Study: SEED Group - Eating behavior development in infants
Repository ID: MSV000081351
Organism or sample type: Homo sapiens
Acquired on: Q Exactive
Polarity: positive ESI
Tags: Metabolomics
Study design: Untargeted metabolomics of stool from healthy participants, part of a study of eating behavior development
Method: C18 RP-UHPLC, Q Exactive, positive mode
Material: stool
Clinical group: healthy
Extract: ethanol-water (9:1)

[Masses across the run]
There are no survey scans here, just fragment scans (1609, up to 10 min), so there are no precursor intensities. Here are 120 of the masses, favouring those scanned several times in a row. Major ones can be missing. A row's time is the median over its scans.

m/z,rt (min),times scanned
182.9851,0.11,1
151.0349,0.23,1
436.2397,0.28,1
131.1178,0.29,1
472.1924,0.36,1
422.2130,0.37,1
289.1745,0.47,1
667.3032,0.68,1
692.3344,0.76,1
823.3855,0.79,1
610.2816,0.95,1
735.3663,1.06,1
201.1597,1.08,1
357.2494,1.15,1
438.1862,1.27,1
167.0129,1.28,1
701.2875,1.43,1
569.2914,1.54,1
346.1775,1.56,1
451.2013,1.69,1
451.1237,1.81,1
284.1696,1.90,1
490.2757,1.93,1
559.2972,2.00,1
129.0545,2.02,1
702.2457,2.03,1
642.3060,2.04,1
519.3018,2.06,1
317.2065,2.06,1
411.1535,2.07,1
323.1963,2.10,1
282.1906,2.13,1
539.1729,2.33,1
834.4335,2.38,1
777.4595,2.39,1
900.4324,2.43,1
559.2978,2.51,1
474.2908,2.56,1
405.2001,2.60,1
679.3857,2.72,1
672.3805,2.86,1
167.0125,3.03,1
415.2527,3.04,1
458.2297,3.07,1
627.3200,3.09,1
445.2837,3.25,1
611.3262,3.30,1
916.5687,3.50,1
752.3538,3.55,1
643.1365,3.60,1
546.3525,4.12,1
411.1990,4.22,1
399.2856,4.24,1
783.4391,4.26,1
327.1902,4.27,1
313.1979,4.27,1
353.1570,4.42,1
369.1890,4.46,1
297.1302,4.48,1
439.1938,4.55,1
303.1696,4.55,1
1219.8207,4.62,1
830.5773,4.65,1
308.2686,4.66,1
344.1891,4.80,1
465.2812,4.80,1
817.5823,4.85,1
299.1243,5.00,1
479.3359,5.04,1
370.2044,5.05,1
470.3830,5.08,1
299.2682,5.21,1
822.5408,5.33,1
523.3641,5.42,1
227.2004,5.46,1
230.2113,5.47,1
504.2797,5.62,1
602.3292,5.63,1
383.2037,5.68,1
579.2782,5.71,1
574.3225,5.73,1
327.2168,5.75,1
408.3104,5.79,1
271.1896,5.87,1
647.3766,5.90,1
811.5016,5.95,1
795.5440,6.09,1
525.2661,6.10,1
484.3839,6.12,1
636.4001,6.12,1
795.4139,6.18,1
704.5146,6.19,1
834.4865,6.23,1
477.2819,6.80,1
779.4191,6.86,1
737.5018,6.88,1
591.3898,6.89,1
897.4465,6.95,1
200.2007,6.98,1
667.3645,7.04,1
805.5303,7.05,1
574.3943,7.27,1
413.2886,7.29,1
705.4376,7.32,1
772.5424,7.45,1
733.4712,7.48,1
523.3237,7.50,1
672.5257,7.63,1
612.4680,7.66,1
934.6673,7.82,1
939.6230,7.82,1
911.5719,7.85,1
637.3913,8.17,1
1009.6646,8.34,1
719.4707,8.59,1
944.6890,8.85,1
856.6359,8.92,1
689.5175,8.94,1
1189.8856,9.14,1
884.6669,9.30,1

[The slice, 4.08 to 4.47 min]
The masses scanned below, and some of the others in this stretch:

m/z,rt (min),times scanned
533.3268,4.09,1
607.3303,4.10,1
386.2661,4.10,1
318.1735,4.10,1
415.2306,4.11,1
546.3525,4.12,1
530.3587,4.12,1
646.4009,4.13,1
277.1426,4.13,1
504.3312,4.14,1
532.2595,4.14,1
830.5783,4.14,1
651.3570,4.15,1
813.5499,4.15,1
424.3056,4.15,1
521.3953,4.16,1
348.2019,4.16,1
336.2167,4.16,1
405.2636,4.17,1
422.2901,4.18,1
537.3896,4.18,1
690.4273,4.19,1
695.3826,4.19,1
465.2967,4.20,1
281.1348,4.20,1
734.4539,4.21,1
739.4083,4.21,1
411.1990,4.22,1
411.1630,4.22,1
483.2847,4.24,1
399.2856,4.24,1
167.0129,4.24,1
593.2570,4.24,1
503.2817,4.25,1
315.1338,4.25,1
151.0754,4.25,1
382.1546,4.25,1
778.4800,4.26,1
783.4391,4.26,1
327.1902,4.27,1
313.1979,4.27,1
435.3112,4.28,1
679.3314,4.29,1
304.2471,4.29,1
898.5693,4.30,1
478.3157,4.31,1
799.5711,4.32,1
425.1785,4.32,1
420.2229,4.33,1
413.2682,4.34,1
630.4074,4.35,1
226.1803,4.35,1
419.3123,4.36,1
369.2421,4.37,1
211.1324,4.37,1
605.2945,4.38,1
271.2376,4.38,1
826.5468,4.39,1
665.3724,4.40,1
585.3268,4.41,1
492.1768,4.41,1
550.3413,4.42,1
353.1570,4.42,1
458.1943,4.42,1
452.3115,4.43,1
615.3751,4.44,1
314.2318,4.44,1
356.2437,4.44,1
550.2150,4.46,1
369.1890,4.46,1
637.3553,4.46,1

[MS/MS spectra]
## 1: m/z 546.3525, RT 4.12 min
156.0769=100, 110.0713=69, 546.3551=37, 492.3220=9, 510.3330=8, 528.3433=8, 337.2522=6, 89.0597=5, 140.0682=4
Ion C30H48N3O6+, likely [M+H]+ of C30H47N3O6; structure open. Estimated probability 0.98. Class: Steroids and steroid derivatives.
Ranked candidates for C30H47N3O6 [M+H]+:
  0.14 His-CA, CC(CCC(=O)NC(Cc1cnc[nH]1)C(=O)O)C1CCC2C3C(O)CC4CC(O)CCC4(C)C3CC(O)C12C
  0.08 His-bMCA, CC(CCC(=O)NC(Cc1cnc[nH]1)C(=O)O)C1CCC2C3C(O)C(O)C4CC(O)CCC4(C)C3CCC12C (in silico)
  0.78 not listed
Peaks:
  110.0713: C5H8N3+
  156.0769: C6H10N3O2+
  337.2522: C24H33O+
  492.3220: C30H42N3O3+ loss of 3 H2O
  510.3330: C30H44N3O4+ loss of 2 H2O
  528.3433: C30H46N3O5+ loss of H2O
  546.3551: C30H48N3O6+ (precursor)

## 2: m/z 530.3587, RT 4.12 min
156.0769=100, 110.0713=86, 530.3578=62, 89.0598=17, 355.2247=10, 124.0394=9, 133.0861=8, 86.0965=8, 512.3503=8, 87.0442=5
Likely His-CDCA, CC(CCC(=O)NC(Cc1cnc[nH]1)C(=O)O)C1CCC2C3C(O)CC4CC(O)CCC4(C)C3CCC12C or a close isomer (C30H47N3O5, [M+H]+). Estimated probability 0.78. Class: Steroids and steroid derivatives.
Peaks:
  86.0965: C5H12N+
  87.0442: C4H7O2+
  110.0713: C5H8N3+
  124.0394: C6H6NO2+
  156.0769: C6H10N3O2+
  355.2247: C21H29N3O2+•
  512.3503: C30H46N3O4+ loss of H2O
  530.3578: C30H48N3O5+ (precursor)

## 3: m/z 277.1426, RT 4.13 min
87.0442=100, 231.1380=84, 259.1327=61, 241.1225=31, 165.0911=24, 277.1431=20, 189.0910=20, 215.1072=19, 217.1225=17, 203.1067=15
Ion C16H21O4+, likely [M+H]+ of C16H20O4; structure open. Estimated probability 0.82.
Ranked candidates:
  0.21 CC1=C(C)C(=O)C(CCC2(C)CCC(=O)O2)=C(C)C1=O as [M+H]+
  0.16 CC(=CCC1=C(C)C(=O)C(C)=C(C)C1=O)CCC(=O)O as [M+H]+
  0.07 Tocopheronic acid, CC1=C(C)C(=O)C(CCC(C)(O)CCC(=O)O)=C(C)C1=O as [M+H-H2O]+
  0.56 not listed
Peaks:
  87.0442: C4H7O2+ loss of C12H14O2
  165.0911: C10H13O2+ loss of C6H8O2
  189.0910: C12H13O2+ loss of C4H8O2
  203.1067: C13H15O2+ loss of C3H6O2
  215.1072: C14H15O2+ loss of C2H6O2
  217.1225: C14H17O2+ loss of C2H4O2
  231.1380: C15H19O2+ loss of CH2O2
  241.1225: C16H17O2+ loss of 2 H2O
  259.1327: C16H19O3+ loss of H2O
  277.1431: C16H21O4+ (precursor)

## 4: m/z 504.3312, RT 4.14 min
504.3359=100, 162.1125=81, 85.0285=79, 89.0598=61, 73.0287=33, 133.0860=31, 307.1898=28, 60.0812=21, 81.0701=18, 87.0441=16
Ranked ion formulas (unconfirmed): C29H46NO6+ 0.89. Assuming C29H46NO6+: fragment formulas: 307.1898 C18H27O4+, 162.1125 C7H16NO3+, 87.0441 C4H7O2+, 85.0285 C4H5O2+, 81.0701 C6H9+, 73.0287 C3H5O2+. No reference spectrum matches.

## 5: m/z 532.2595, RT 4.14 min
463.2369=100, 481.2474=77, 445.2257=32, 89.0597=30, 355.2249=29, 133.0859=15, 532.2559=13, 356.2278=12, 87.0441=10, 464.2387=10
Ion formula probably C27H40NaO9+. The selected precursor is its M+1 isotope peak.

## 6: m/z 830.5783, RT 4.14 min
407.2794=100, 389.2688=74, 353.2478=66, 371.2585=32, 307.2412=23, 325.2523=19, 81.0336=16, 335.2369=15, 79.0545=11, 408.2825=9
Likely 3-alpha-7-beta-12-keto, CC(CCC(=O)O)C1CCC2C3C(O)CC4CC(O)CCC4(C)C3CC(=O)C12C (C24H38O5, [2M+NH4]+). Another ion of the same compound would help confirm this. Estimated probability 0.71.
Peaks:
  79.0545: C6H7+
  81.0336: C5H5O+
  307.2412: C23H31+
  325.2523: C23H33O+
  335.2369: C24H31O+
  353.2478: C24H33O2+
  371.2585: C24H35O3+
  389.2688: C24H37O4+
  407.2794: C24H39O5+

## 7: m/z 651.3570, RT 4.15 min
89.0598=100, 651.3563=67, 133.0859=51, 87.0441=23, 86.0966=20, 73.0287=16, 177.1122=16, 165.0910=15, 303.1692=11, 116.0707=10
Fragments with one fitting formula: 116.0707 C5H10NO2+, 89.0598 C4H9O2+, 87.0441 C4H7O2+, 86.0966 C5H12N+, 73.0287 C3H5O2+. Possible markers: 89.0598 (polyethylene glycol unit), 86.0966 (leucine or isoleucine immonium). No confident formula. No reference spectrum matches.

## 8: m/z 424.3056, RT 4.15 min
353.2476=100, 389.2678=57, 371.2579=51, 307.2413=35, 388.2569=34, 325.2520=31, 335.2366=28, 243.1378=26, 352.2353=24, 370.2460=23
Comes out with scan 6, and together they fit one molecule, C24H38O5, as [2M+NH4]+ there and [M+NH4]+ here. [M+NH4]+ of C24H38O5; best candidate, uncertain: 3-alpha-7-beta-12-keto, CC(CCC(=O)O)C1CCC2C3C(O)CC4CC(O)CCC4(C)C3CC(=O)C12C. Estimated probability 0.58. Class: Steroids and steroid derivatives.
Ranked candidates for C24H38O5 [M+NH4]+:
  0.58 3-alpha-7-beta-12-keto, CC(CCC(=O)O)C1CCC2C3C(O)CC4CC(O)CCC4(C)C3CC(=O)C12C
  0.06 7-Ketodeoxycholic acid, CC(CCC(=O)O)C1CCC2C3C(=O)CC4CC(O)CCC4(C)C3CC(O)C12C
  0.36 not listed
Peaks:
  307.2413: C23H31+
  325.2520: C23H33O+
  335.2366: C24H31O+
  353.2476: C24H33O2+
  371.2579: C24H35O3+ loss of 2 H2O + NH3
  389.2678: C24H37O4+ loss of H2O + NH3

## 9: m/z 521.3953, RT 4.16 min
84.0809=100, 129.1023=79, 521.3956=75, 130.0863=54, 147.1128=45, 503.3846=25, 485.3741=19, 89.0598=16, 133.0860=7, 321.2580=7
Ion C30H53N2O5+, likely [M+H]+ of C30H52N2O5; structure open. Estimated probability 0.97. Class: Steroids and steroid derivatives.
Peaks:
  84.0809: C5H10N+
  129.1023: C6H13N2O+
  130.0863: C6H12NO2+
  147.1128: C6H15N2O2+
  485.3741: C30H49N2O3+ loss of 2 H2O
  503.3846: C30H51N2O4+ loss of H2O
  521.3956: C30H53N2O5+ (precursor)

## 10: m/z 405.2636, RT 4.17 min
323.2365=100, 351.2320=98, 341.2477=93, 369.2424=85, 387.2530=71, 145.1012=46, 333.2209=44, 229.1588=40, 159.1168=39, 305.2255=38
C24H36O5, seen as [M+H]+. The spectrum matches 3a-7,12-diketo-cholanic-acid, CC(CCC(=O)O)C1CCC2C3C(=O)CC4CC(O)CCC4(C)C3CC(=O)C12C (MSI level 2). Isomers are not excluded. Belongs to Lipids and lipid-like molecules / Steroids and steroid derivatives.
Peaks:
  145.1012: C11H13+
  159.1168: C12H15+
  229.1588: C16H21O+ loss of C8H16O4
  305.2255: C23H29+
  323.2365: C23H31O+
  333.2209: C24H29O+
  341.2477: C23H33O2+ loss of CH2O2 + H2O
  351.2320: C24H31O2+ loss of 3 H2O
  369.2424: C24H33O3+ loss of 2 H2O
  387.2530: C24H35O4+ loss of H2O

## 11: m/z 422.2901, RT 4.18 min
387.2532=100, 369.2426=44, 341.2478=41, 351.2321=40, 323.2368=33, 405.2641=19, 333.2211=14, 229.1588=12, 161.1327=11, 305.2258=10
Comes out with scan 10, and the two masses fit one molecule, C24H36O5, as [M+H]+ there and [M+NH4]+ here. [M+NH4]+ of C24H36O5; a weak lead is 3a-7,12-diketo-cholanic-acid, CC(CCC(=O)O)C1CCC2C3C(=O)CC4CC(O)CCC4(C)C3CC(=O)C12C or something close to it. Estimated probability 0.64. Class: Steroids and steroid derivatives.
Ranked candidates for C24H36O5 [M+NH4]+:
  0.34 3a-7,12-diketo-cholanic-acid, CC(CCC(=O)O)C1CCC2C3C(=O)CC4CC(O)CCC4(C)C3CC(=O)C12C
  0.05 3alpha-Hydroxy-1,7-dioxo-5beta-cholan-24-oic Acid, CC(CCC(=O)O)C1CCC2C3C(=O)CC4CC(O)CC(=O)C4(C)C3CCC12C
  0.03 CC(CCC(=O)O)C1CCC2C3CC(=O)C4CC(=O)CCC4(C)C3CC(O)C12C
  0.58 not listed
Peaks:
  161.1327: C12H17+
  229.1588: C16H21O+ loss of C8H19NO4
  305.2258: C23H29+
  323.2368: C23H31O+
  333.2211: C24H29O+
  341.2478: C23H33O2+
  351.2321: C24H31O2+
  369.2426: C24H33O3+ loss of 2 H2O + NH3
  387.2532: C24H35O4+ loss of H2O + NH3
  405.2641: C24H37O5+ loss of NH3

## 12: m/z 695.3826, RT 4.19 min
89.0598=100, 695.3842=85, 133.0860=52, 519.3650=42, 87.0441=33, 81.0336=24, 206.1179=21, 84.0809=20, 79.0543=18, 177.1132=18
Fragments with one fitting formula: 89.0598 C4H9O2+, 87.0441 C4H7O2+, 84.0809 C5H10N+, 81.0336 C5H5O+, 79.0543 C6H7+. Possible markers: 89.0598 (polyethylene glycol unit), 84.0809 (lysine or pipecolate immonium). No confident formula. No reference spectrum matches.

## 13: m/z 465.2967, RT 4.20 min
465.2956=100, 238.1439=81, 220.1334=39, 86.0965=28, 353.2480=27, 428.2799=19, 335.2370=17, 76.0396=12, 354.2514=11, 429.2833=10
Fragments with one fitting formula: 86.0965 C5H12N+, 76.0396 C2H6NO2+. Possible markers: 86.0965 (leucine or isoleucine immonium). Ranked ion formulas (unconfirmed): C25H41N2O6+ 0.15. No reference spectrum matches.

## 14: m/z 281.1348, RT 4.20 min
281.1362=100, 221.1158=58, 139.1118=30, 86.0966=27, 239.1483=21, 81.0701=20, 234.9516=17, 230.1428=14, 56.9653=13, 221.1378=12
Fragments with one fitting formula: 139.1118 C9H15O+, 86.0966 C5H12N+, 81.0701 C6H9+. Possible markers: 86.0966 (leucine or isoleucine immonium). No confident formula. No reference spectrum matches.

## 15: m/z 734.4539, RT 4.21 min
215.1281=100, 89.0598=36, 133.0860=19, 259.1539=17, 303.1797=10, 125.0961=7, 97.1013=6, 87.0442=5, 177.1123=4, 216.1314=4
Ion C33H68NO16+, likely [M+NH4]+ of C33H64O16; structure open. Estimated probability 0.86.
Peaks:
  87.0442: C4H7O2+
  89.0598: C4H9O2+
  97.1013: C7H13+
  125.0961: C8H13O+
  177.1123: C8H17O4+
  215.1281: C11H19O4+
  259.1539: C13H23O5+
  303.1797: C15H27O6+

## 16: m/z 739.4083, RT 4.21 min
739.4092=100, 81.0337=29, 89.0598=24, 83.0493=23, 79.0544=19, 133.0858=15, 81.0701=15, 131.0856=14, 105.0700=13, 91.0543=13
Appears at about the same time as scan 15, and the two masses fit one molecule, C33H64O16, as [M+NH4]+ there and [M+Na]+ here. Without that clue: Fragments with one fitting formula: 131.0856 C10H11+, 105.0700 C8H9+, 91.0543 C7H7+, 89.0598 C4H9O2+, 83.0493 C5H7O+, 81.0701 C6H9+, 81.0337 C5H5O+, 79.0544 C6H7+. Possible markers: 91.0543 (benzyl or tropylium), 89.0598 (polyethylene glycol unit). No confident formula. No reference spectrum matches.

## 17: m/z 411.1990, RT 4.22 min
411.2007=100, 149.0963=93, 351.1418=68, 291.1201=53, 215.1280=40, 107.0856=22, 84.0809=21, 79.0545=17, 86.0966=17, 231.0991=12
Fragments with one fitting formula: 149.0963 C10H13O+, 107.0856 C8H11+, 86.0966 C5H12N+, 84.0809 C5H10N+, 79.0545 C6H7+. Possible markers: 86.0966 (leucine or isoleucine immonium), 84.0809 (lysine or pipecolate immonium). No confident formula. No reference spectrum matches.

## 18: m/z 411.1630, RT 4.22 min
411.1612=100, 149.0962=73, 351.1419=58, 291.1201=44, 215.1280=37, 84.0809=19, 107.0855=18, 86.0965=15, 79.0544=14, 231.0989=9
Mass differences fit C2H4O2 to 351.1419, C6H12O6 to 231.0989. Fragments with one fitting formula: 149.0962 C10H13O+, 107.0855 C8H11+, 86.0965 C5H12N+, 84.0809 C5H10N+, 79.0544 C6H7+. Possible markers: 86.0965 (leucine or isoleucine immonium), 84.0809 (lysine or pipecolate immonium). No confident formula. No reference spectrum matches.

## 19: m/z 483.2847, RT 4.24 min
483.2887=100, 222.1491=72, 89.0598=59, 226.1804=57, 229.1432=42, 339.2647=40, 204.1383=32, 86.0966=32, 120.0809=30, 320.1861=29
Fragments with one fitting formula: 120.0809 C8H10N+, 89.0598 C4H9O2+, 86.0966 C5H12N+. Possible markers: 120.0809 (phenylalanine immonium), 89.0598 (polyethylene glycol unit), 86.0966 (leucine or isoleucine immonium). No confident formula. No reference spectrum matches.

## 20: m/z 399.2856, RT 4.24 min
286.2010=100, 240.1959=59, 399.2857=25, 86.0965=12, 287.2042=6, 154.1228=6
Ion formula probably C21H39N2O5+. Estimated probability 0.57.
Peaks:
  86.0965: C5H12N+
  154.1228: C9H16NO+
  240.1959: C14H26NO2+ loss of C7H13NO3
  286.2010: C15H28NO4+ loss of C6H11NO
  399.2857: C21H39N2O5+ (precursor)

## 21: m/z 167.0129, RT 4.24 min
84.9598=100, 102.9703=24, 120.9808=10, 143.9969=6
Likely inorganic or metal-containing ion. Estimated probability 0.80.

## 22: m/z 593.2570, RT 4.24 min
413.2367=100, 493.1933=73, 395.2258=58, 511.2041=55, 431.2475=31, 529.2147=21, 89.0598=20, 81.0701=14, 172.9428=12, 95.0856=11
Fragments with one fitting formula: 95.0856 C7H11+, 89.0598 C4H9O2+, 81.0701 C6H9+. Possible markers: 89.0598 (polyethylene glycol unit). No confident formula. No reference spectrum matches.

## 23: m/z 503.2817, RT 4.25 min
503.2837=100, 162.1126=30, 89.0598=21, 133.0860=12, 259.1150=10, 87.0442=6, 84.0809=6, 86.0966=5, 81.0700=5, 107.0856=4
Fragments with one fitting formula: 162.1126 C7H16NO3+, 107.0856 C8H11+, 89.0598 C4H9O2+, 87.0442 C4H7O2+, 86.0966 C5H12N+, 84.0809 C5H10N+, 81.0700 C6H9+. Possible markers: 89.0598 (polyethylene glycol unit), 86.0966 (leucine or isoleucine immonium), 84.0809 (lysine or pipecolate immonium). No confident formula. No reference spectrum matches.

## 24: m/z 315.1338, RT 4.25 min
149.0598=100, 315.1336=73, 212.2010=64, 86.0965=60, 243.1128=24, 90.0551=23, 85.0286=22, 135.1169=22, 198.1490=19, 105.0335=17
Ion C17H19N2O4+, likely [M+H]+ of C17H18N2O4; structure open. Estimated probability 0.82.
Peaks:
  85.0286: C4H5O2+
  86.0965: C5H12N+
  90.0551: C3H8NO2+
  105.0335: C7H5O+
  135.1169: C10H15+ loss of C7H4N2O4
  149.0598: C9H9O2+ loss of C8H10N2O2
  243.1128: C14H15N2O2+ loss of C3H4O2
  315.1336: C17H19N2O4+ (precursor)

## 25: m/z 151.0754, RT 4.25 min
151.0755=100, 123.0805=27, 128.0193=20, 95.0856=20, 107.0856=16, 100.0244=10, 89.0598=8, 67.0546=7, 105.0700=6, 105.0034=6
Composition C9H11O2+; not identified further. Estimated probability 0.96.
Peaks:
  67.0546: C5H7+ loss of C4H4O2
  95.0856: C7H11+ loss of C2O2
  105.0700: C8H9+ loss of CH2O2
  107.0856: C8H11+ loss of CO2
  123.0805: C8H11O+ loss of CO
  151.0755: C9H11O2+ (precursor)

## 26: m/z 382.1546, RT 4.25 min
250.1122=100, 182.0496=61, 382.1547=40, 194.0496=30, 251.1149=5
Likely CSc1nc(NCC=C(C)C)c2ncn(C3OC(CO)C(O)C3O)c2n1 (C16H23N5O4S, [M+H]+). Estimated probability 0.75.
Ranked candidates for C16H23N5O4S [M+H]+:
  0.75 CSc1nc(NCC=C(C)C)c2ncn(C3OC(CO)C(O)C3O)c2n1
  0.25 not listed
Peaks:
  182.0496: C6H8N5S+
  194.0496: C7H8N5S+ loss of C9H16O4
  250.1122: C11H16N5S+ (*n1cnc2c(NCC=C(C)C)nc(SC)nc21)
  382.1547: C16H24N5O4S+ (precursor)

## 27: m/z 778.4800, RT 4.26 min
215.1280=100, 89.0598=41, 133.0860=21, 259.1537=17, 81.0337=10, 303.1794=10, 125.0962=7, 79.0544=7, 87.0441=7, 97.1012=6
Ion C35H72NO17+, likely [M+NH4]+ of C35H68O17; structure open. Estimated probability 0.76.
Ranked candidates for C35H68O17 [M+NH4]+:
  0.22 O=C(O)CCCCCCCC(=O)OCCOCCOCCOCCOCCOCCOCCOCCOCCOCCOCCOCCOCCO (in silico)
  0.78 not listed
Peaks:
  79.0544: C6H7+
  81.0337: C5H5O+
  87.0441: C4H7O2+
  89.0598: C4H9O2+
  97.1012: C7H13+
  125.0962: C8H13O+
  215.1280: C11H19O4+
  259.1537: C13H23O5+
  303.1794: C15H27O6+

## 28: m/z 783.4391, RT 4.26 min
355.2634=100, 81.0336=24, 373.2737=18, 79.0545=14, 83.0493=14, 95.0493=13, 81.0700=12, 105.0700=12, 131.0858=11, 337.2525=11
Fragments with one fitting formula: 131.0858 C10H11+, 105.0700 C8H9+, 95.0493 C6H7O+, 83.0493 C5H7O+, 81.0700 C6H9+, 81.0336 C5H5O+, 79.0545 C6H7+. No confident formula. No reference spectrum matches.

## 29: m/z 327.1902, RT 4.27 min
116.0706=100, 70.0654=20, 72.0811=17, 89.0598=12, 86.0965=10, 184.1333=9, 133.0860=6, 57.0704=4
Ion C16H27N2O5+, likely [M+H]+ of C16H26N2O5; structure open. Estimated probability 0.97. Class: Carboxylic acids and derivatives.
Peaks:
  57.0704: C4H9+
  70.0654: C4H8N+
  72.0811: C4H10N+
  86.0965: C5H12N+
  89.0598: C4H9O2+
  116.0706: C5H10NO2+
  184.1333: C10H18NO2+ loss of C6H9NO3

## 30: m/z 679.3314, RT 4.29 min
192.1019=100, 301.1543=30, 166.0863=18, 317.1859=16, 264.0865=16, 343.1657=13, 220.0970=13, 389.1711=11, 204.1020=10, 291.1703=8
Ion formula probably C34H56NaO8S2+. Another ion of the same compound would help confirm this.

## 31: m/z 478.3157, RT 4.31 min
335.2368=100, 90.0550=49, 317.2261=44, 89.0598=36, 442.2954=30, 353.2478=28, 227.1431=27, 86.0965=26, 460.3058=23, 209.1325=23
Ion C27H44NO6+, likely [M+H]+ of C27H43NO6; structure open. Estimated probability 0.94.
Peaks:
  86.0965: C5H12N+
  90.0550: C3H8NO2+
  209.1325: C16H17+
  227.1431: C16H19O+
  317.2261: C24H29+
  335.2368: C24H31O+
  353.2478: C24H33O2+
  442.2954: C27H40NO4+ loss of 2 H2O
  460.3058: C27H42NO5+ loss of H2O

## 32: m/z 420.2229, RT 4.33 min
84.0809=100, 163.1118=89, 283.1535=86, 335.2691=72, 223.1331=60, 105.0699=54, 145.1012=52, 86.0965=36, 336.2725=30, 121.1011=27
Composition C19H34NO9+; not identified further. This scan alone may not settle the call. Estimated probability 0.94.
Peaks:
  105.0699: C8H9+
  121.1011: C9H13+
  145.1012: C11H13+
  163.1118: C11H15O+
  223.1331: C13H19O3+ loss of C6H15NO6
  283.1535: C15H23O5+ loss of C4H11NO4

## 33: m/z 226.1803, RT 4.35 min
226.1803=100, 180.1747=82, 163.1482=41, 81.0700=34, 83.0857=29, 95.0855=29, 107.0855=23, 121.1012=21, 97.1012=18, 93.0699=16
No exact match. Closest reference: FA 13:1;O2 ([M+H-H2O]+ 227.1642), shifted by -0.9840 (+HN -O). That gives C13H24NO2+. Likely change: O replaced by NH (such as acid to amide). Treat the relationship as a lead only.
Peaks:
  81.0700: C6H9+ loss of C7H15NO2
  83.0857: C6H11+ loss of C7H13NO2
  93.0699: C7H9+ loss of C6H15NO2
  95.0855: C7H11+ loss of C6H13NO2
  97.1012: C7H13+ loss of C6H11NO2
  107.0855: C8H11+ loss of C5H13NO2
  121.1012: C9H13+ loss of C4H11NO2
  163.1482: C12H19+ loss of CH5NO2
  180.1747: C12H22N+ loss of CH2O2
  226.1803: C13H24NO2+ (precursor)

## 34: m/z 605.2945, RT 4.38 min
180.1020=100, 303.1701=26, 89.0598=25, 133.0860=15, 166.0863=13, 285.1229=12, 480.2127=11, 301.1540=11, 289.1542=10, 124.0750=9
Ion C33H41N4O7+, likely [M+H]+ of C33H40N4O7; structure open. Estimated probability 0.87. Class: Tetrapyrroles and derivatives.
Peaks:
  124.0750: C7H10NO+
  166.0863: C9H12NO2+
  180.1020: C10H14NO2+
  285.1229: C16H17N2O3+
  289.1542: C16H21N2O3+
  301.1540: C17H21N2O3+
  303.1701: C17H23N2O3+
  480.2127: C26H30N3O6+ loss of C7H11NO

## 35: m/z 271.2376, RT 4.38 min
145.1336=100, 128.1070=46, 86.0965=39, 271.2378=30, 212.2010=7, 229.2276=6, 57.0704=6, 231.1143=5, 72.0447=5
Ion C15H31N2O2+, likely [M+H]+ of C15H30N2O2; structure open. Estimated probability 0.99.
Ranked candidates for C15H30N2O2 [M+H]+:
  0.22 CCCCCCCC(=O)NCCCCCNC(C)=O (in silico)
  0.78 not listed
Peaks:
  57.0704: C4H9+
  72.0447: C3H6NO+ loss of C12H25NO
  86.0965: C5H12N+ loss of C10H19NO2
  128.1070: C7H14NO+ loss of C8H17NO
  145.1336: C7H17N2O+ loss of C8H14O
  212.2010: C13H26NO+ loss of C2H5NO
  229.2276: C13H29N2O+ loss of C2H2O
  271.2378: C15H31N2O2+ (precursor)

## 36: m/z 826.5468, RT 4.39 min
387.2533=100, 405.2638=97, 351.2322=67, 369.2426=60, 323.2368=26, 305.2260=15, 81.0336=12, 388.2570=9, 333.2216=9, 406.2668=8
[2M+NH4]+ of C24H36O5; a weak lead is 3a-7,12-diketo-cholanic-acid, CC(CCC(=O)O)C1CCC2C3C(=O)CC4CC(O)CCC4(C)C3CC(=O)C12C or something close to it. Estimated probability 0.58. Class: Steroids and steroid derivatives. Another ion of the same compound would help confirm this.
Peaks:
  81.0336: C5H5O+
  305.2260: C23H29+
  323.2368: C23H31O+
  333.2216: C24H29O+
  351.2322: C24H31O2+
  369.2426: C24H33O3+
  387.2533: C24H35O4+
  405.2638: C24H37O5+

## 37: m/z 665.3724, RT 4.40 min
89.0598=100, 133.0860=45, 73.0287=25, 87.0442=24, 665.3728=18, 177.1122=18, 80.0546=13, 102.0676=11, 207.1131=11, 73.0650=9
Ion C30H58NaO14+, likely [M+Na]+ of C30H58O14; structure open. Another ion of the same compound would help confirm this. Estimated probability 0.91.
Peaks:
  73.0287: C3H5O2+
  73.0650: C4H9O+
  87.0442: C4H7O2+
  89.0598: C4H9O2+
  177.1122: C8H17O4+
  665.3728: C30H58NaO14+ (precursor)

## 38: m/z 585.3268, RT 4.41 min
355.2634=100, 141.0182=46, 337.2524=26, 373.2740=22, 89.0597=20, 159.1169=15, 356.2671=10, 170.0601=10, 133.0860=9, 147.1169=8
Composition C30H49O11+; not identified further. Estimated probability 0.99. Class: Steroids and steroid derivatives.
Ranked candidates for C30H48O11 [M+H]+:
  0.08 hyocholate 6-O-(beta-glucuronate), CC(CCC(=O)O)C1CCC2C3C(O)C(OC4OC(C(=O)O)C(O)C(O)C4O)C4CC(O)CCC4(C)C3CCC12C
  0.06 CC(CCC(=O)O)C1CCC2C3C(OC4OC(C(=O)O)C(O)C(O)C4O)C(O)C4CC(O)CCC4(C)C3CCC12C
  0.86 not listed
Peaks:
  89.0597: C4H9O2+
  141.0182: C6H5O4+
  147.1169: C11H15+
  159.1169: C12H15+
  355.2634: C24H35O2+
  373.2740: C24H37O3+

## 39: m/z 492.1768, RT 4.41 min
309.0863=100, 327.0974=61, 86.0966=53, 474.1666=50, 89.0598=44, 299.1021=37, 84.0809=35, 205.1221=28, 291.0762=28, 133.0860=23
Ion C26H26N3O7+, likely [M+H]+ of C26H25N3O7; structure open. This scan alone may not settle the call. Estimated probability 0.89.
Peaks:
  84.0809: C5H10N+
  86.0966: C5H12N+
  205.1221: C13H17O2+
  291.0762: C17H11N2O3+
  299.1021: C16H15N2O4+ loss of C10H11NO3
  309.0863: C17H13N2O4+ loss of C9H13NO3
  327.0974: C17H15N2O5+ loss of C9H11NO2
  474.1666: C26H24N3O6+ loss of H2O

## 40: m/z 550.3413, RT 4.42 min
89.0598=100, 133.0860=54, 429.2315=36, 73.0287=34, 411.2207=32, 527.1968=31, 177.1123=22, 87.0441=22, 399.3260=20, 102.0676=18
Ion C27H52NO8S+, likely [M+NH4]+ of C27H48O8S; structure open. Another ion of the same compound would help confirm this. Estimated probability 0.75.
Peaks:
  73.0287: C3H5O2+
  87.0441: C4H7O2+

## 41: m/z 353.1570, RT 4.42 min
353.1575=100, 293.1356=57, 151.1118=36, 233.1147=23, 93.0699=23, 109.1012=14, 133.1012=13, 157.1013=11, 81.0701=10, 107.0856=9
Mass differences fit C2H4O2 to 293.1356. Fragments with one fitting formula: 157.1013 C12H13+, 151.1118 C10H15O+, 109.1012 C8H13+, 107.0856 C8H11+, 93.0699 C7H9+, 81.0701 C6H9+. No confident formula. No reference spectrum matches.

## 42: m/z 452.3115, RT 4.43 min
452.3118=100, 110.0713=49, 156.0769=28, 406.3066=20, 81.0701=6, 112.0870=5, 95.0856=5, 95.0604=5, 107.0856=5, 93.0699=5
Ion C24H42N3O5+, likely [M+H]+ of C24H41N3O5; structure open. This scan alone may not settle the call. Estimated probability 0.76.
Peaks:
  81.0701: C6H9+
  93.0699: C7H9+
  95.0604: C5H7N2+
  95.0856: C7H11+
  107.0856: C8H11+
  110.0713: C5H8N3+
  112.0870: C5H10N3+
  156.0769: C6H10N3O2+
  406.3066: C23H40N3O3+ loss of CH2O2
  452.3118: C24H42N3O5+ (precursor)

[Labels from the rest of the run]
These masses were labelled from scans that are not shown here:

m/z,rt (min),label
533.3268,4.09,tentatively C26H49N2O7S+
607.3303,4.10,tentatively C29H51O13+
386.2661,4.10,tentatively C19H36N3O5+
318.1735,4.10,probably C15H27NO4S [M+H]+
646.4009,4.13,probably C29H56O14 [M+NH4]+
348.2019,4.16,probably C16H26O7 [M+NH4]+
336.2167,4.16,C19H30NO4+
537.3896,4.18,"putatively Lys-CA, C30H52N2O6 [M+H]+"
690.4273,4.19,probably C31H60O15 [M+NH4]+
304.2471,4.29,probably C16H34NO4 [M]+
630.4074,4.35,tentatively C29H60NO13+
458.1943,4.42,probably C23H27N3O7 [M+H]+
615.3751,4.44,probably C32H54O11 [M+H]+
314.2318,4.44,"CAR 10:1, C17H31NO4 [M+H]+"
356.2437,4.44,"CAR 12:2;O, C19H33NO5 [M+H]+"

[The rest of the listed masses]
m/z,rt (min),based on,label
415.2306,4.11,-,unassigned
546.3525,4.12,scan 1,probably C30H47N3O6 [M+H]+
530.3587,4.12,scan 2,"likely His-CDCA or an isomer, C30H47N3O5 [M+H]+"
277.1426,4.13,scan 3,probably C16H20O4 [M+H]+
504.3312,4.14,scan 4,unassigned
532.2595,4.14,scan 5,perhaps an isotope peak of C27H40NaO9+
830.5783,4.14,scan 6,"likely 3-alpha-7-beta-12-keto, C24H38O5 [2M+NH4]+"
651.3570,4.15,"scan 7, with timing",probably [M+Na]+ of the molecule that gives 646.4009 (C29H56O14)
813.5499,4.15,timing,probably [2M+H]+ of the molecule that gives 830.5783 (likely 3-alpha-7-beta-12-keto)
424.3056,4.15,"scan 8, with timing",probably [M+NH4]+ of the molecule that gives 830.5783 (likely 3-alpha-7-beta-12-keto)
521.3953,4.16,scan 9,probably C30H52N2O5 [M+H]+
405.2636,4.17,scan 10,"putatively 3a-7,12-diketo-cholanic-acid, C24H36O5 [M+H]+"
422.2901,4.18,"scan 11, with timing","probably [M+NH4]+ of the molecule that gives 405.2636 (putatively 3a-7,12-diketo-cholanic-acid)"
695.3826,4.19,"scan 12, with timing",probably [M+Na]+ of the molecule that gives 690.4273 (C31H60O15)
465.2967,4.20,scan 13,unassigned
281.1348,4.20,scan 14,unassigned
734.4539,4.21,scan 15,probably C33H64O16 [M+NH4]+
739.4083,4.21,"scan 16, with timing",probably [M+Na]+ of the molecule that gives 734.4539 (C33H64O16)
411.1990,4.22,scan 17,unassigned
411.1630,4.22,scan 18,unassigned
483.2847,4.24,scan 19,unassigned
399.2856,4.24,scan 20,tentatively C21H39N2O5+
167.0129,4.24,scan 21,probably an inorganic or metal-containing ion
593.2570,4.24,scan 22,unassigned
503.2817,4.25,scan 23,unassigned
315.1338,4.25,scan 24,probably C17H18N2O4 [M+H]+
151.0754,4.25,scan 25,C9H11O2+
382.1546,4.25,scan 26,"likely CSc1nc(NCC=C(C)C)c2ncn(C3OC(CO)C(O)C3O)c2n1, C16H23N5O4S [M+H]+"
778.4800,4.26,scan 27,probably C35H68O17 [M+NH4]+
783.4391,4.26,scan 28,unassigned
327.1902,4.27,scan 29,probably C16H26N2O5 [M+H]+
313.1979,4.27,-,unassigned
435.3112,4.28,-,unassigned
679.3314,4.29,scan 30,tentatively C34H56NaO8S2+
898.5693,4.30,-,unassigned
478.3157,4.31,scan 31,probably C27H43NO6 [M+H]+
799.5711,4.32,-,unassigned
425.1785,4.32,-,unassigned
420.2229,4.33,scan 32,probably C19H34NO9+
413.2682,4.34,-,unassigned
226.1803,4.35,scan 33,C13H24NO2+
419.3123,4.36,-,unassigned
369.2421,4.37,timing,"probably [M+H-2H2O]+ of the molecule that gives 826.5468 (tentatively 3a-7,12-diketo-cholanic-acid or an isomer)"
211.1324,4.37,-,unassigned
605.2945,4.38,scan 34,probably C33H40N4O7 [M+H]+
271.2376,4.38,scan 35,probably C15H30N2O2 [M+H]+
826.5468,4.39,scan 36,"tentatively 3a-7,12-diketo-cholanic-acid or an isomer, C24H36O5 [2M+NH4]+"
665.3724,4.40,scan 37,probably C30H58O14 [M+Na]+
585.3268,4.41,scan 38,C30H49O11+
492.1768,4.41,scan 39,probably C26H25N3O7 [M+H]+
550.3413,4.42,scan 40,probably C27H48O8S [M+NH4]+
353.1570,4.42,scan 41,unassigned
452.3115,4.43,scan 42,probably C24H41N3O5 [M+H]+
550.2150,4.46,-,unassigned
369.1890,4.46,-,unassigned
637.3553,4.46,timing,probably [M+Na]+ of the molecule that gives 615.3751 (C32H54O11)

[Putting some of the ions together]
- At 4.13 min, 2 masses probably come from one molecule, C29H56O14: 646.4009 [M+NH4]+ and 651.3570 [M+Na]+.
- At 4.14 min, 3 masses probably come from one molecule, likely 3-alpha-7-beta-12-keto (C24H38O5): 830.5783 [2M+NH4]+, 424.3056 [M+NH4]+ and 813.5499 [2M+H]+.
- At 4.17 min, 2 masses probably come from one molecule, putatively 3a-7,12-diketo-cholanic-acid (C24H36O5): 405.2636 [M+H]+ and 422.2901 [M+NH4]+.
- At 4.19 min, 2 masses probably come from one molecule, C31H60O15: 690.4273 [M+NH4]+ and 695.3826 [M+Na]+.
- At 4.21 min, 2 masses probably come from one molecule, C33H64O16: 734.4539 [M+NH4]+ and 739.4083 [M+Na]+.
- At 4.39 min, 2 masses probably come from one molecule, tentatively 3a-7,12-diketo-cholanic-acid or an isomer (C24H36O5): 826.5468 [2M+NH4]+ and 369.2421 [M+H-2H2O]+.
- At 4.44 min, 2 masses probably come from one molecule, C32H54O11: 615.3751 [M+H]+ and 637.3553 [M+Na]+.